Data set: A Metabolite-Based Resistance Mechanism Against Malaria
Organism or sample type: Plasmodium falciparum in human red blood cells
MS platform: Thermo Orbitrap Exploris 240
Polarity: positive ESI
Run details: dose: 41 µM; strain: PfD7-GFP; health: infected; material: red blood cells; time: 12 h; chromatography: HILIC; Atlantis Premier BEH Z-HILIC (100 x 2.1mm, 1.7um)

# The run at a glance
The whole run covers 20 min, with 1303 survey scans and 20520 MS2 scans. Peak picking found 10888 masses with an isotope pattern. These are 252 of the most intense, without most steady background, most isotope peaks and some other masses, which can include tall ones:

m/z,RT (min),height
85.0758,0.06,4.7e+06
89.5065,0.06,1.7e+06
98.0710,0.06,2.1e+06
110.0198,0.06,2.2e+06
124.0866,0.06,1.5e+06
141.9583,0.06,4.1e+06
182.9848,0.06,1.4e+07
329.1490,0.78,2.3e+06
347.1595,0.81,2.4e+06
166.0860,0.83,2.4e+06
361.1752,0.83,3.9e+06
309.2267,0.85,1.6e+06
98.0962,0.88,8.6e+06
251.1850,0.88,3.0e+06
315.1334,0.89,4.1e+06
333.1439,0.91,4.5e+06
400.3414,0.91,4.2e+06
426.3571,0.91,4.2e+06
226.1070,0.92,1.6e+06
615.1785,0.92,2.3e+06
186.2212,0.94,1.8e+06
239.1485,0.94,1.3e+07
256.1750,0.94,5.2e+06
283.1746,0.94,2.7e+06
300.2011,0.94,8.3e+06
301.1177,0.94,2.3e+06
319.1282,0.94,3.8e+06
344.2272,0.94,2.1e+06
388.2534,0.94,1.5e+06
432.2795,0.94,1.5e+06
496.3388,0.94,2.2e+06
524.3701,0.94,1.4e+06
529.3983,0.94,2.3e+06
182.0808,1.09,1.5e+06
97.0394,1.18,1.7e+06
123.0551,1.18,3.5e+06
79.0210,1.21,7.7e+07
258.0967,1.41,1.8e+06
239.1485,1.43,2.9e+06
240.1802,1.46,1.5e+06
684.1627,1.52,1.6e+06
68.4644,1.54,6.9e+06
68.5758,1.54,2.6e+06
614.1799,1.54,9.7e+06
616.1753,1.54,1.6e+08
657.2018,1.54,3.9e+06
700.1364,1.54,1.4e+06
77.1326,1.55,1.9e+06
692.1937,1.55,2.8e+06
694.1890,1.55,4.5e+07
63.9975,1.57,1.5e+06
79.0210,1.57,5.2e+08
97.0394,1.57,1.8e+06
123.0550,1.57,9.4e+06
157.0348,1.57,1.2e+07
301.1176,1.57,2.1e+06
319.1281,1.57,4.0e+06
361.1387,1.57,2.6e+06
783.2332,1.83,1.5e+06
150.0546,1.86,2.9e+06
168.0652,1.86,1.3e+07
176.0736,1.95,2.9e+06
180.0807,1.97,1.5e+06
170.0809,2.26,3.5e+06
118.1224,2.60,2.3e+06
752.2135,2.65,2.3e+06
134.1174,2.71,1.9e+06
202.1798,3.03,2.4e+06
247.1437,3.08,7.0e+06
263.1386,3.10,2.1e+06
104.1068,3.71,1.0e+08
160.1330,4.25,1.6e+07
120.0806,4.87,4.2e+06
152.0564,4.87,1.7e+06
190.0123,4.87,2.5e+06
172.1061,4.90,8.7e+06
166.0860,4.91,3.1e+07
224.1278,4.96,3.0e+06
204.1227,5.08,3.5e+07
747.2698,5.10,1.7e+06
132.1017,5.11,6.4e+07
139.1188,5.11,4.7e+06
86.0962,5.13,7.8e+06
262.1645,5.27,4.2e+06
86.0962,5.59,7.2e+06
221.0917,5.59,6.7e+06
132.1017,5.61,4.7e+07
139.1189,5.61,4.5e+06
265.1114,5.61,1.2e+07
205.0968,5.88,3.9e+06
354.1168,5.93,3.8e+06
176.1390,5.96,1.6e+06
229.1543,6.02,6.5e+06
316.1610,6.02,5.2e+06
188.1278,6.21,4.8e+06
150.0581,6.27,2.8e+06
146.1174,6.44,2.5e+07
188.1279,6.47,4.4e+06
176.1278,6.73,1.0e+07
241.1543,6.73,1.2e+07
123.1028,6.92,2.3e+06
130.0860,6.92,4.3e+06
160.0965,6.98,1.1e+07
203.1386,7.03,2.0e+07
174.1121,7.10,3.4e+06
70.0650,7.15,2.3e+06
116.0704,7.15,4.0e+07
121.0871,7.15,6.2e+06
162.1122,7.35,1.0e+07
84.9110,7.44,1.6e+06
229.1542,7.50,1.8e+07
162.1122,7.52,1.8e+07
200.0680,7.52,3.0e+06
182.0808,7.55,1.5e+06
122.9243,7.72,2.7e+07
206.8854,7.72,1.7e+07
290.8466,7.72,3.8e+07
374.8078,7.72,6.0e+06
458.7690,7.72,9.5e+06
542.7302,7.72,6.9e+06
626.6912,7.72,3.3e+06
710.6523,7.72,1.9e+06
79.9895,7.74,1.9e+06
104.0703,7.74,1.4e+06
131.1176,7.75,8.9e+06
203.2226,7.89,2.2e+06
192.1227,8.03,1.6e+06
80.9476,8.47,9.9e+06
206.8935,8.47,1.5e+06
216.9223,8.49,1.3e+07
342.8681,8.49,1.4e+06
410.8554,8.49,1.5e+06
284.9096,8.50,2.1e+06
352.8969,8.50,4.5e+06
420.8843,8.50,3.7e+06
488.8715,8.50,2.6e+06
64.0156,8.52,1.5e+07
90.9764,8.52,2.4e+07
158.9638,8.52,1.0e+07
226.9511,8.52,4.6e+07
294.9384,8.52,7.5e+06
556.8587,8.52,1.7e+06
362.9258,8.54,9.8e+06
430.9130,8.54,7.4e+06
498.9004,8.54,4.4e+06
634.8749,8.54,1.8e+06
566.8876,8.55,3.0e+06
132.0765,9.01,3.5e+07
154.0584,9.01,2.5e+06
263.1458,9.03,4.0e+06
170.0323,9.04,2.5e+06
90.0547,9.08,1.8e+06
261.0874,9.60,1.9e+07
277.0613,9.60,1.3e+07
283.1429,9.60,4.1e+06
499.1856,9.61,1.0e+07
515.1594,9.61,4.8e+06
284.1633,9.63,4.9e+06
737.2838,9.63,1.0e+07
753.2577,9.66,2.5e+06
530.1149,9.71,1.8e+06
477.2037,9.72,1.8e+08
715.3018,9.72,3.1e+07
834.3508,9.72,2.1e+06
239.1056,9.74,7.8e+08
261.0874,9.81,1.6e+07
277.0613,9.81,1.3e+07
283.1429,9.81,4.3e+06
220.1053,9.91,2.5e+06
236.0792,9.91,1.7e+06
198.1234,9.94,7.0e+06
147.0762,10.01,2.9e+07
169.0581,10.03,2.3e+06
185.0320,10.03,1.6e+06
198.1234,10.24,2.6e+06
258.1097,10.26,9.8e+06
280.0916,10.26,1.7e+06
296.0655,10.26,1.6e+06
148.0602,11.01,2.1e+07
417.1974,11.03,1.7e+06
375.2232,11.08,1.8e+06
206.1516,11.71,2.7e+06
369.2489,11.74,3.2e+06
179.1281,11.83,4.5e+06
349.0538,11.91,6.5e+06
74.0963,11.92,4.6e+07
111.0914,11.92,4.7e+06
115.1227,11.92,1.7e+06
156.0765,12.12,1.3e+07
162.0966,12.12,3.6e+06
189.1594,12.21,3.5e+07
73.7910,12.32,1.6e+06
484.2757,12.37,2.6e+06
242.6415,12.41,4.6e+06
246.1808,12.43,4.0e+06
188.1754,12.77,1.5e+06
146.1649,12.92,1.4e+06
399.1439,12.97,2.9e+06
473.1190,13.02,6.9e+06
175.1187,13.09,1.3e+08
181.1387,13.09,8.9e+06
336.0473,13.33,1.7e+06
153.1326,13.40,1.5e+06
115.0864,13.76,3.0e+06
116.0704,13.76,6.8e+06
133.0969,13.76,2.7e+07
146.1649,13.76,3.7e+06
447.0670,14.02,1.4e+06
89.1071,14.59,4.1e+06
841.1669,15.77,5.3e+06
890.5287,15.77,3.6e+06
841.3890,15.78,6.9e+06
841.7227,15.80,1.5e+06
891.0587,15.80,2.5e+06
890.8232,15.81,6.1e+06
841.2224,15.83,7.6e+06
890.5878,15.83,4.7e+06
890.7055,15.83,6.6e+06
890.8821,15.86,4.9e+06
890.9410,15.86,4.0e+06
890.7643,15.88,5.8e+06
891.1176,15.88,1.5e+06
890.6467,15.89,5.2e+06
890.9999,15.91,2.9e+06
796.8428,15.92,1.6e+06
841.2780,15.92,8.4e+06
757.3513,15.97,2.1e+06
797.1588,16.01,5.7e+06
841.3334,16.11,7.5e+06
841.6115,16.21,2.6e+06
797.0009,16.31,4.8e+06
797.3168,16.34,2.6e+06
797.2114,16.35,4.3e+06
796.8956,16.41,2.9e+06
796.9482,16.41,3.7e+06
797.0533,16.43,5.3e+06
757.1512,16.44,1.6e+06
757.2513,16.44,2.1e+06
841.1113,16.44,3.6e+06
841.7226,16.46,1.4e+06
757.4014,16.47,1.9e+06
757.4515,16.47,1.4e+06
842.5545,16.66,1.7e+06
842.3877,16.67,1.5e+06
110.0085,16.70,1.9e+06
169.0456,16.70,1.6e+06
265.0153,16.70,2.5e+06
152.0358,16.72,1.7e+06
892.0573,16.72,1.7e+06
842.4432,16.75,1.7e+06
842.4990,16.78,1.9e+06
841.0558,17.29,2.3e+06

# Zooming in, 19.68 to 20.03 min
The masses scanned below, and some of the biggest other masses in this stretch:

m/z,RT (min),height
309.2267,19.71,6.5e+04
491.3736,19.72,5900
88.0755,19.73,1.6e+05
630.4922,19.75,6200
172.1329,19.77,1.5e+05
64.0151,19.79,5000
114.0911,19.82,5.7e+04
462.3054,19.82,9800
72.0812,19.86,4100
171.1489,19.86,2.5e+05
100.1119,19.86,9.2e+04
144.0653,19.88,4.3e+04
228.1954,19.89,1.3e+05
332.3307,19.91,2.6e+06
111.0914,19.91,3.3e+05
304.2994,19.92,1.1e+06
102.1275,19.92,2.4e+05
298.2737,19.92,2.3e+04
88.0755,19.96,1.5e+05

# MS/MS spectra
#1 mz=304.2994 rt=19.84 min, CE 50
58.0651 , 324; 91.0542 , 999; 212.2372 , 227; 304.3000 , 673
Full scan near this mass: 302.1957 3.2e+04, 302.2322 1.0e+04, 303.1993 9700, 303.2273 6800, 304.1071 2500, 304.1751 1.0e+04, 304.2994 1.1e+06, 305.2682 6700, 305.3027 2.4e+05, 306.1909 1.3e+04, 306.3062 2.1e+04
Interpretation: Composition C21H38N+; not identified further. Class: Benzene and substituted derivatives.
Annotated peaks: 58.0651: C3H8N+; 91.0542: C7H7+; 212.2372: C14H30N+ (loss of C7H8); 304.3000: C21H38N+ (precursor)

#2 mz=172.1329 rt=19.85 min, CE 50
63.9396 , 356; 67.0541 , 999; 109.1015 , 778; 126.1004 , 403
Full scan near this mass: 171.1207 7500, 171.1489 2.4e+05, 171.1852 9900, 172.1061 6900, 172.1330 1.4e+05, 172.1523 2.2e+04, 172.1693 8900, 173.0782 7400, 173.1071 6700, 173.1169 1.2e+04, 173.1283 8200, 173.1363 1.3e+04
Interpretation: Composition C9H18NO2+; not identified further. Class: Carboxylic acids and derivatives.
Annotated peaks: 67.0541: C5H7+ (loss of C4H11NO2); 109.1015: C8H13+ (loss of CH5NO2)

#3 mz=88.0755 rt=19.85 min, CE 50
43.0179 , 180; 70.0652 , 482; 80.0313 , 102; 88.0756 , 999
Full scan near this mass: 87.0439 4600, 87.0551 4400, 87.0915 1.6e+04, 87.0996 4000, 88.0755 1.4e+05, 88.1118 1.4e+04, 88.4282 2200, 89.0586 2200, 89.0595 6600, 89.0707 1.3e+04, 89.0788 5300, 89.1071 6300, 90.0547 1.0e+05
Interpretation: Composition C4H10NO+; not identified further. May be an in-source fragment.
Annotated peaks: 43.0179: C2H3O+ (loss of C2H7N); 70.0652: C4H8N+ (loss of H2O); 88.0756: C4H10NO+ (precursor)

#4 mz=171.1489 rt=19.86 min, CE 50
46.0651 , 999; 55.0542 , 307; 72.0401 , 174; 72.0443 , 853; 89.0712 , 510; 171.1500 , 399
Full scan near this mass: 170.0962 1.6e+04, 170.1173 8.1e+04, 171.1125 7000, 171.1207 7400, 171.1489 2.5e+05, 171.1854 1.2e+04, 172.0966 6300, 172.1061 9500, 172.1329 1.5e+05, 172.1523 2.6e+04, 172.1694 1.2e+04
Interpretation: Likely formula C9H18N2O ([M+H]+, ion C9H19N2O+).
Annotated peaks: 46.0651: C2H8N+ (loss of C7H11NO); 55.0542: C4H7+ (loss of C5H12N2O); 72.0443: C3H6NO+ (loss of C6H13N); 89.0712: C3H9N2O+ (loss of C6H10); 171.1500: C9H19N2O+ (precursor)

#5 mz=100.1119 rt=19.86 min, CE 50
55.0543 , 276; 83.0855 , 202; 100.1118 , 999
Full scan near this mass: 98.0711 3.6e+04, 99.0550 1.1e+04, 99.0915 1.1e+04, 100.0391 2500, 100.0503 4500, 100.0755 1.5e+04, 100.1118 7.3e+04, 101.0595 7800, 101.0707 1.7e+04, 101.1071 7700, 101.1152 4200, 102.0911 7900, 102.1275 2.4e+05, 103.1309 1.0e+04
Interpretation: Composition C6H14N+; not identified further.
Annotated peaks: 55.0543: C4H7+ (loss of C2H7N); 83.0855: C6H11+ (loss of NH3); 100.1118: C6H14N+ (precursor)

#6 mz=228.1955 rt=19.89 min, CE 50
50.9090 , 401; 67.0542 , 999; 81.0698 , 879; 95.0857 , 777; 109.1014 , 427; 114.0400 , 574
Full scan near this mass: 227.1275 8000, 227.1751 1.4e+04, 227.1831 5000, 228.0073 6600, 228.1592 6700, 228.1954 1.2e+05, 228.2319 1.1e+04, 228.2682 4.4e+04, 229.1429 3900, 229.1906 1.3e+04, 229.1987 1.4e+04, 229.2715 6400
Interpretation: Composition C13H26NO2+; not identified further.
Annotated peaks: 67.0542: C5H7+ (loss of C8H19NO2); 81.0698: C6H9+ (loss of C7H17NO2); 95.0857: C7H11+ (loss of C6H15NO2); 109.1014: C8H13+ (loss of C5H13NO2)

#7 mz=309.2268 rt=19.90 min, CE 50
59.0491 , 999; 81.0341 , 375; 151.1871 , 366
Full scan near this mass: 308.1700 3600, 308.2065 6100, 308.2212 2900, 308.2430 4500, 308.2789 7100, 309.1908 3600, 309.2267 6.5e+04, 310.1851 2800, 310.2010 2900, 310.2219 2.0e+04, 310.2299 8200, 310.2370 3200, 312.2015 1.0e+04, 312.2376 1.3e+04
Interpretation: Composition C15H33O6+; not identified further.
Annotated peaks: 59.0491: C3H7O+; 81.0341: C5H5O+
Chance of each structure for C15H32O6 [M+H]+: PPG (5), CC(O)COC(C)COC(C)COC(C)COC(C)CO, p=0.42; none of these, p=0.58

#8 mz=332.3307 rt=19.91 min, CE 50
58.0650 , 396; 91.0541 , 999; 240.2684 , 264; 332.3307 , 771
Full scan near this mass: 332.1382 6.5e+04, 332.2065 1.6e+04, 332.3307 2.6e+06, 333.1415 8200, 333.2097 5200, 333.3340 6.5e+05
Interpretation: [M]+ of C23H42N: Benzyl-dimethyl-tetradecylammonium, CCCCCCCCCCCCCC[N+](C)(C)Cc1ccccc1, or an isomer much like it. Class: Benzene and substituted derivatives.
Annotated peaks: 58.0650: C3H8N+; 91.0541: C7H7+; 240.2684: C16H34N+ (loss of C7H8); 332.3307: C23H42N+ (precursor)

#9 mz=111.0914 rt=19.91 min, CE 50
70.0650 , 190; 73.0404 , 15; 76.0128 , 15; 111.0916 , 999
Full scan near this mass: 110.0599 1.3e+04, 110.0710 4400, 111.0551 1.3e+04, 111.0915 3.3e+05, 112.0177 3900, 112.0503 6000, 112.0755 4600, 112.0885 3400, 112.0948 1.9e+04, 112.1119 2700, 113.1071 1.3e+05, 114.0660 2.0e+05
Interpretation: Composition C6H11N2+; not identified further.
Annotated peaks: 70.0650: C4H8N+ (loss of C2H3N); 111.0916: C6H11N2+ (precursor)

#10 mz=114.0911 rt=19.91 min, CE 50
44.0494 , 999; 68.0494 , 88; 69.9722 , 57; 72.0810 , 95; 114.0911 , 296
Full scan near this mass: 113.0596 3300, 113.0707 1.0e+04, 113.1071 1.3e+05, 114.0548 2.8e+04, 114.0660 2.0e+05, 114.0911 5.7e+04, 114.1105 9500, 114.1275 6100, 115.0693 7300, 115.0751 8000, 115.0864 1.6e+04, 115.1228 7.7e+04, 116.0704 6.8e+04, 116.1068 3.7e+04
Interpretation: Composition C6H12NO+; not identified further.
Annotated peaks: 44.0494: C2H6N+ (loss of C4H6O); 68.0494: C4H6N+ (loss of C2H6O); 72.0810: C4H10N+ (loss of C2H2O); 114.0911: C6H12NO+ (precursor)

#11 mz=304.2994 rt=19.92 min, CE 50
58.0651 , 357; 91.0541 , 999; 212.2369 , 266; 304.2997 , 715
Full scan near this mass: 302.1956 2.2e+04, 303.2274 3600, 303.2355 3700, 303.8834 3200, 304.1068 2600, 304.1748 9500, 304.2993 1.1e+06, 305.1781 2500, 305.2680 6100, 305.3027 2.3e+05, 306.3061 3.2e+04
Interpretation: Composition C21H38N+; not identified further. Class: Benzene and substituted derivatives.
Annotated peaks: 58.0651: C3H8N+; 91.0541: C7H7+; 212.2369: C14H30N+ (loss of C7H8); 304.2997: C21H38N+ (precursor)

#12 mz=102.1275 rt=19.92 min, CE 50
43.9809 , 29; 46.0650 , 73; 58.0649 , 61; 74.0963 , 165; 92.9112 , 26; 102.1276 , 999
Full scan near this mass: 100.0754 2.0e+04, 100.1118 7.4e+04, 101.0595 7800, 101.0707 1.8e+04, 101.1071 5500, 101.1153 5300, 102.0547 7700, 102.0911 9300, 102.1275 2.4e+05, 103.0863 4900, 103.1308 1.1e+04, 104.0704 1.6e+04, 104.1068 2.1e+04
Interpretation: Composition C6H16N+; not identified further. Class: Organonitrogen compounds.
Annotated peaks: 46.0650: C2H8N+ (loss of C4H8); 58.0649: C3H8N+ (loss of C3H8); 74.0963: C4H12N+ (loss of C2H4); 102.1276: C6H16N+ (precursor)

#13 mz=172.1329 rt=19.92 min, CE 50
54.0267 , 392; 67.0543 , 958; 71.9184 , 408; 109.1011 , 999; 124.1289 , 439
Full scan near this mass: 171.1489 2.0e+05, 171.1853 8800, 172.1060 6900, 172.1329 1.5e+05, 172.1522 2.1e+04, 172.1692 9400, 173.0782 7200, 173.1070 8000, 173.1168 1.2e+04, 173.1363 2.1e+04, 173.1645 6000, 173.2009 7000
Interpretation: Composition C9H18NO2+; not identified further.
Annotated peaks: 67.0543: C5H7+ (loss of C4H11NO2); 109.1011: C8H13+ (loss of CH5NO2)

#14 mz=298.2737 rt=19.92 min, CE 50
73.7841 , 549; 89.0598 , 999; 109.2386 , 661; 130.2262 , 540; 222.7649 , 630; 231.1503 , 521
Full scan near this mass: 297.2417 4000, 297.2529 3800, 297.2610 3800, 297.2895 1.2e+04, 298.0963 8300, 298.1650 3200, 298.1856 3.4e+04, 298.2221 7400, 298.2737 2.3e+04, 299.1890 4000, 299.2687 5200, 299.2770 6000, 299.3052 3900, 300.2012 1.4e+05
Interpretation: Tentative composition C18H36NO2+. Some main peaks are unassigned, so the spectrum may be mixed. The spectrum may be mixed.

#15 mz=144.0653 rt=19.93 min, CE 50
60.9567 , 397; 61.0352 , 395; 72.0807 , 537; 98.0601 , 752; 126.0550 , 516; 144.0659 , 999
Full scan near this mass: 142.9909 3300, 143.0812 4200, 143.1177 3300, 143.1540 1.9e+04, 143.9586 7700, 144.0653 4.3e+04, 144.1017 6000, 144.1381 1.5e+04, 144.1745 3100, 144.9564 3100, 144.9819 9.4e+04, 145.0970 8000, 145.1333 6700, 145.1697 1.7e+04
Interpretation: Likely formula C6H9NO3 ([M+H]+, ion C6H10NO3+).
Annotated peaks: 72.0807: C4H10N+ (loss of C2O3); 98.0601: C5H8NO+ (loss of CH2O2); 126.0550: C6H8NO2+ (loss of H2O); 144.0659: C6H10NO3+ (precursor)
Chance of each structure for C6H9NO3 [M+H]+: 5,6-dimethylmorpholine-2,3-dione, CC1NC(=O)C(=O)OC1C, p=0.18; none of these, p=0.82

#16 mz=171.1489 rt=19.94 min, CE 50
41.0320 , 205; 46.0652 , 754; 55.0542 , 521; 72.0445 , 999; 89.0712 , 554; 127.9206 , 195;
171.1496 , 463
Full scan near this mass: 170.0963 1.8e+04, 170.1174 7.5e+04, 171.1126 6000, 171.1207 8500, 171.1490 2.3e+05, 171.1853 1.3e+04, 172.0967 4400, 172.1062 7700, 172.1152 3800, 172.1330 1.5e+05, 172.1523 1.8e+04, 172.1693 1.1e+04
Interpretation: 3-Cyclohexyl-1,1-dimethylurea, CN(C)C(=O)NC1CCCCC1; C9H18N2O, [M+H]+. No standard was run. Class: Organic carbonic acids and derivatives.
Annotated peaks: 46.0652: C2H8N+ (loss of C7H11NO); 55.0542: C4H7+ (loss of C5H12N2O); 72.0445: C3H6NO+ (loss of C6H13N); 89.0712: C3H9N2O+ (loss of C6H10); 171.1496: C9H19N2O+ (precursor)
Chance of each structure for C9H18N2O [M+H]+: 3-Cyclohexyl-1,1-dimethylurea, CN(C)C(=O)NC1CCCCC1, p=0.90; none of these, p=0.10

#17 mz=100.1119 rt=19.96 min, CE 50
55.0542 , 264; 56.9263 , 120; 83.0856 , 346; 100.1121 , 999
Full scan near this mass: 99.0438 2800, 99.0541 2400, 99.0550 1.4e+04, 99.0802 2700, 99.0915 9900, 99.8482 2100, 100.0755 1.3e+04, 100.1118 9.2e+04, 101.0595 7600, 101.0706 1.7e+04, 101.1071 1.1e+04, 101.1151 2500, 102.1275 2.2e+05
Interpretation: Composition C6H14N+; not identified further.
Annotated peaks: 55.0542: C4H7+ (loss of C2H7N); 83.0856: C6H11+ (loss of NH3); 100.1121: C6H14N+ (precursor)

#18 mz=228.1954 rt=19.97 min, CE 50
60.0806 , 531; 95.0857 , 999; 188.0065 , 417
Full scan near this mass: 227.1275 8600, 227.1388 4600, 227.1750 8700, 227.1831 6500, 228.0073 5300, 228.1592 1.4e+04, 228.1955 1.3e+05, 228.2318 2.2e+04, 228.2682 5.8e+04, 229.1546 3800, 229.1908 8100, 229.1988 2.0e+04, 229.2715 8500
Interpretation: Composition C13H26NO2+; not identified further.
Annotated peaks: 60.0806: C3H10N+ (loss of C10H16O2); 95.0857: C7H11+ (loss of C6H15NO2)

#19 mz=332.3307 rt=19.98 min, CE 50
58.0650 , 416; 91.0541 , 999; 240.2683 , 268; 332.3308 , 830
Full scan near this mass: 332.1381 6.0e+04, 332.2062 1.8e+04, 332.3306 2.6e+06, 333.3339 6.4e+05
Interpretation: [M]+ of C23H42N: Benzyl-dimethyl-tetradecylammonium, CCCCCCCCCCCCCC[N+](C)(C)Cc1ccccc1, or an isomer much like it. Class: Benzene and substituted derivatives.
Annotated peaks: 58.0650: C3H8N+; 91.0541: C7H7+; 240.2683: C16H34N+ (loss of C7H8); 332.3308: C23H42N+ (precursor)

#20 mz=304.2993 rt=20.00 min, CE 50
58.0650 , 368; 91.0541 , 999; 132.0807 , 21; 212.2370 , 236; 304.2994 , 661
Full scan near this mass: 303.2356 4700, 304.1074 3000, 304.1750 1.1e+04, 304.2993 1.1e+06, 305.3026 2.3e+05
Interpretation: [M]+ of C21H38N: Benzododecinium, CCCCCCCCCCCC[N+](C)(C)Cc1ccccc1, or an isomer much like it. Class: Benzene and substituted derivatives.
Annotated peaks: 58.0650: C3H8N+; 91.0541: C7H7+; 212.2370: C14H30N+ (loss of C7H8); 304.2994: C21H38N+ (precursor)

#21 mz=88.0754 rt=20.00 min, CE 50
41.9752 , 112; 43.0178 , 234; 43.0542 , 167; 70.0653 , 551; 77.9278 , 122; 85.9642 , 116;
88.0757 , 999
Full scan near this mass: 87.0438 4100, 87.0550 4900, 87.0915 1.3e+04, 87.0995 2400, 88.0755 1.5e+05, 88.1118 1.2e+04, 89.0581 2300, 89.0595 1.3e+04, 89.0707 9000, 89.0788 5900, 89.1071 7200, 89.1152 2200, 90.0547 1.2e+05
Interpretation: Likely formula C4H9NO ([M+H]+, ion C4H10NO+).
Annotated peaks: 43.0178: C2H3O+ (loss of C2H7N); 43.0542: C3H7+ (loss of CH3NO); 70.0653: C4H8N+ (loss of H2O); 88.0757: C4H10NO+ (precursor)
Chance of each structure for C4H9NO [M+H]+: 3-aminobutan-2-one, CC(=O)C(C)N, p=0.18; none of these, p=0.82

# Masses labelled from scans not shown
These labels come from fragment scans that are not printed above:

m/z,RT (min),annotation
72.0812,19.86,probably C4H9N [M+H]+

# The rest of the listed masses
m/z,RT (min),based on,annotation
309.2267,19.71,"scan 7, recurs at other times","C15H33O6+ (perhaps background, or a peak's tail)"
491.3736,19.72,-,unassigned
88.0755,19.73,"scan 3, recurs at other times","C4H10NO+ (perhaps background, or a peak's tail)"
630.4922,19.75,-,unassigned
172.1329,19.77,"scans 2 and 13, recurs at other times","C9H18NO2+ (perhaps background, or a peak's tail)"
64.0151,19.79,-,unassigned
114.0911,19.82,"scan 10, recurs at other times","C6H12NO+ (perhaps background, or a peak's tail)"
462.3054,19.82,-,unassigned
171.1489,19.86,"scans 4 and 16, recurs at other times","3-Cyclohexyl-1,1-dimethylurea, C9H18N2O [M+H]+ (perhaps background, or a peak's tail)"
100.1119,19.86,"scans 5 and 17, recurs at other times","C6H14N+ (perhaps background, or a peak's tail)"
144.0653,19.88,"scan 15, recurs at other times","probably C6H9NO3 [M+H]+ (perhaps background, or a peak's tail)"
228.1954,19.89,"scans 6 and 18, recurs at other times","C13H26NO2+ (perhaps background, or a peak's tail)"
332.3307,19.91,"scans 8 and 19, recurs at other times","Benzyl-dimethyl-tetradecylammonium or an isomer, C23H42N [M]+, usually a lab contaminant (perhaps background, or a peak's tail)"
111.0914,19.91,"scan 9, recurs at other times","C6H11N2+ (perhaps background, or a peak's tail)"
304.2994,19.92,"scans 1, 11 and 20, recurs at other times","Benzododecinium or an isomer, C21H38N [M]+, usually a lab contaminant (perhaps background, or a peak's tail)"
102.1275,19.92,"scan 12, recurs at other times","C6H16N+ (perhaps background, or a peak's tail)"
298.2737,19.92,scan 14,tentatively C18H36NO2+ (the spectrum may be mixed)
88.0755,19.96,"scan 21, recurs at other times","probably C4H9NO [M+H]+ (perhaps background, or a peak's tail)"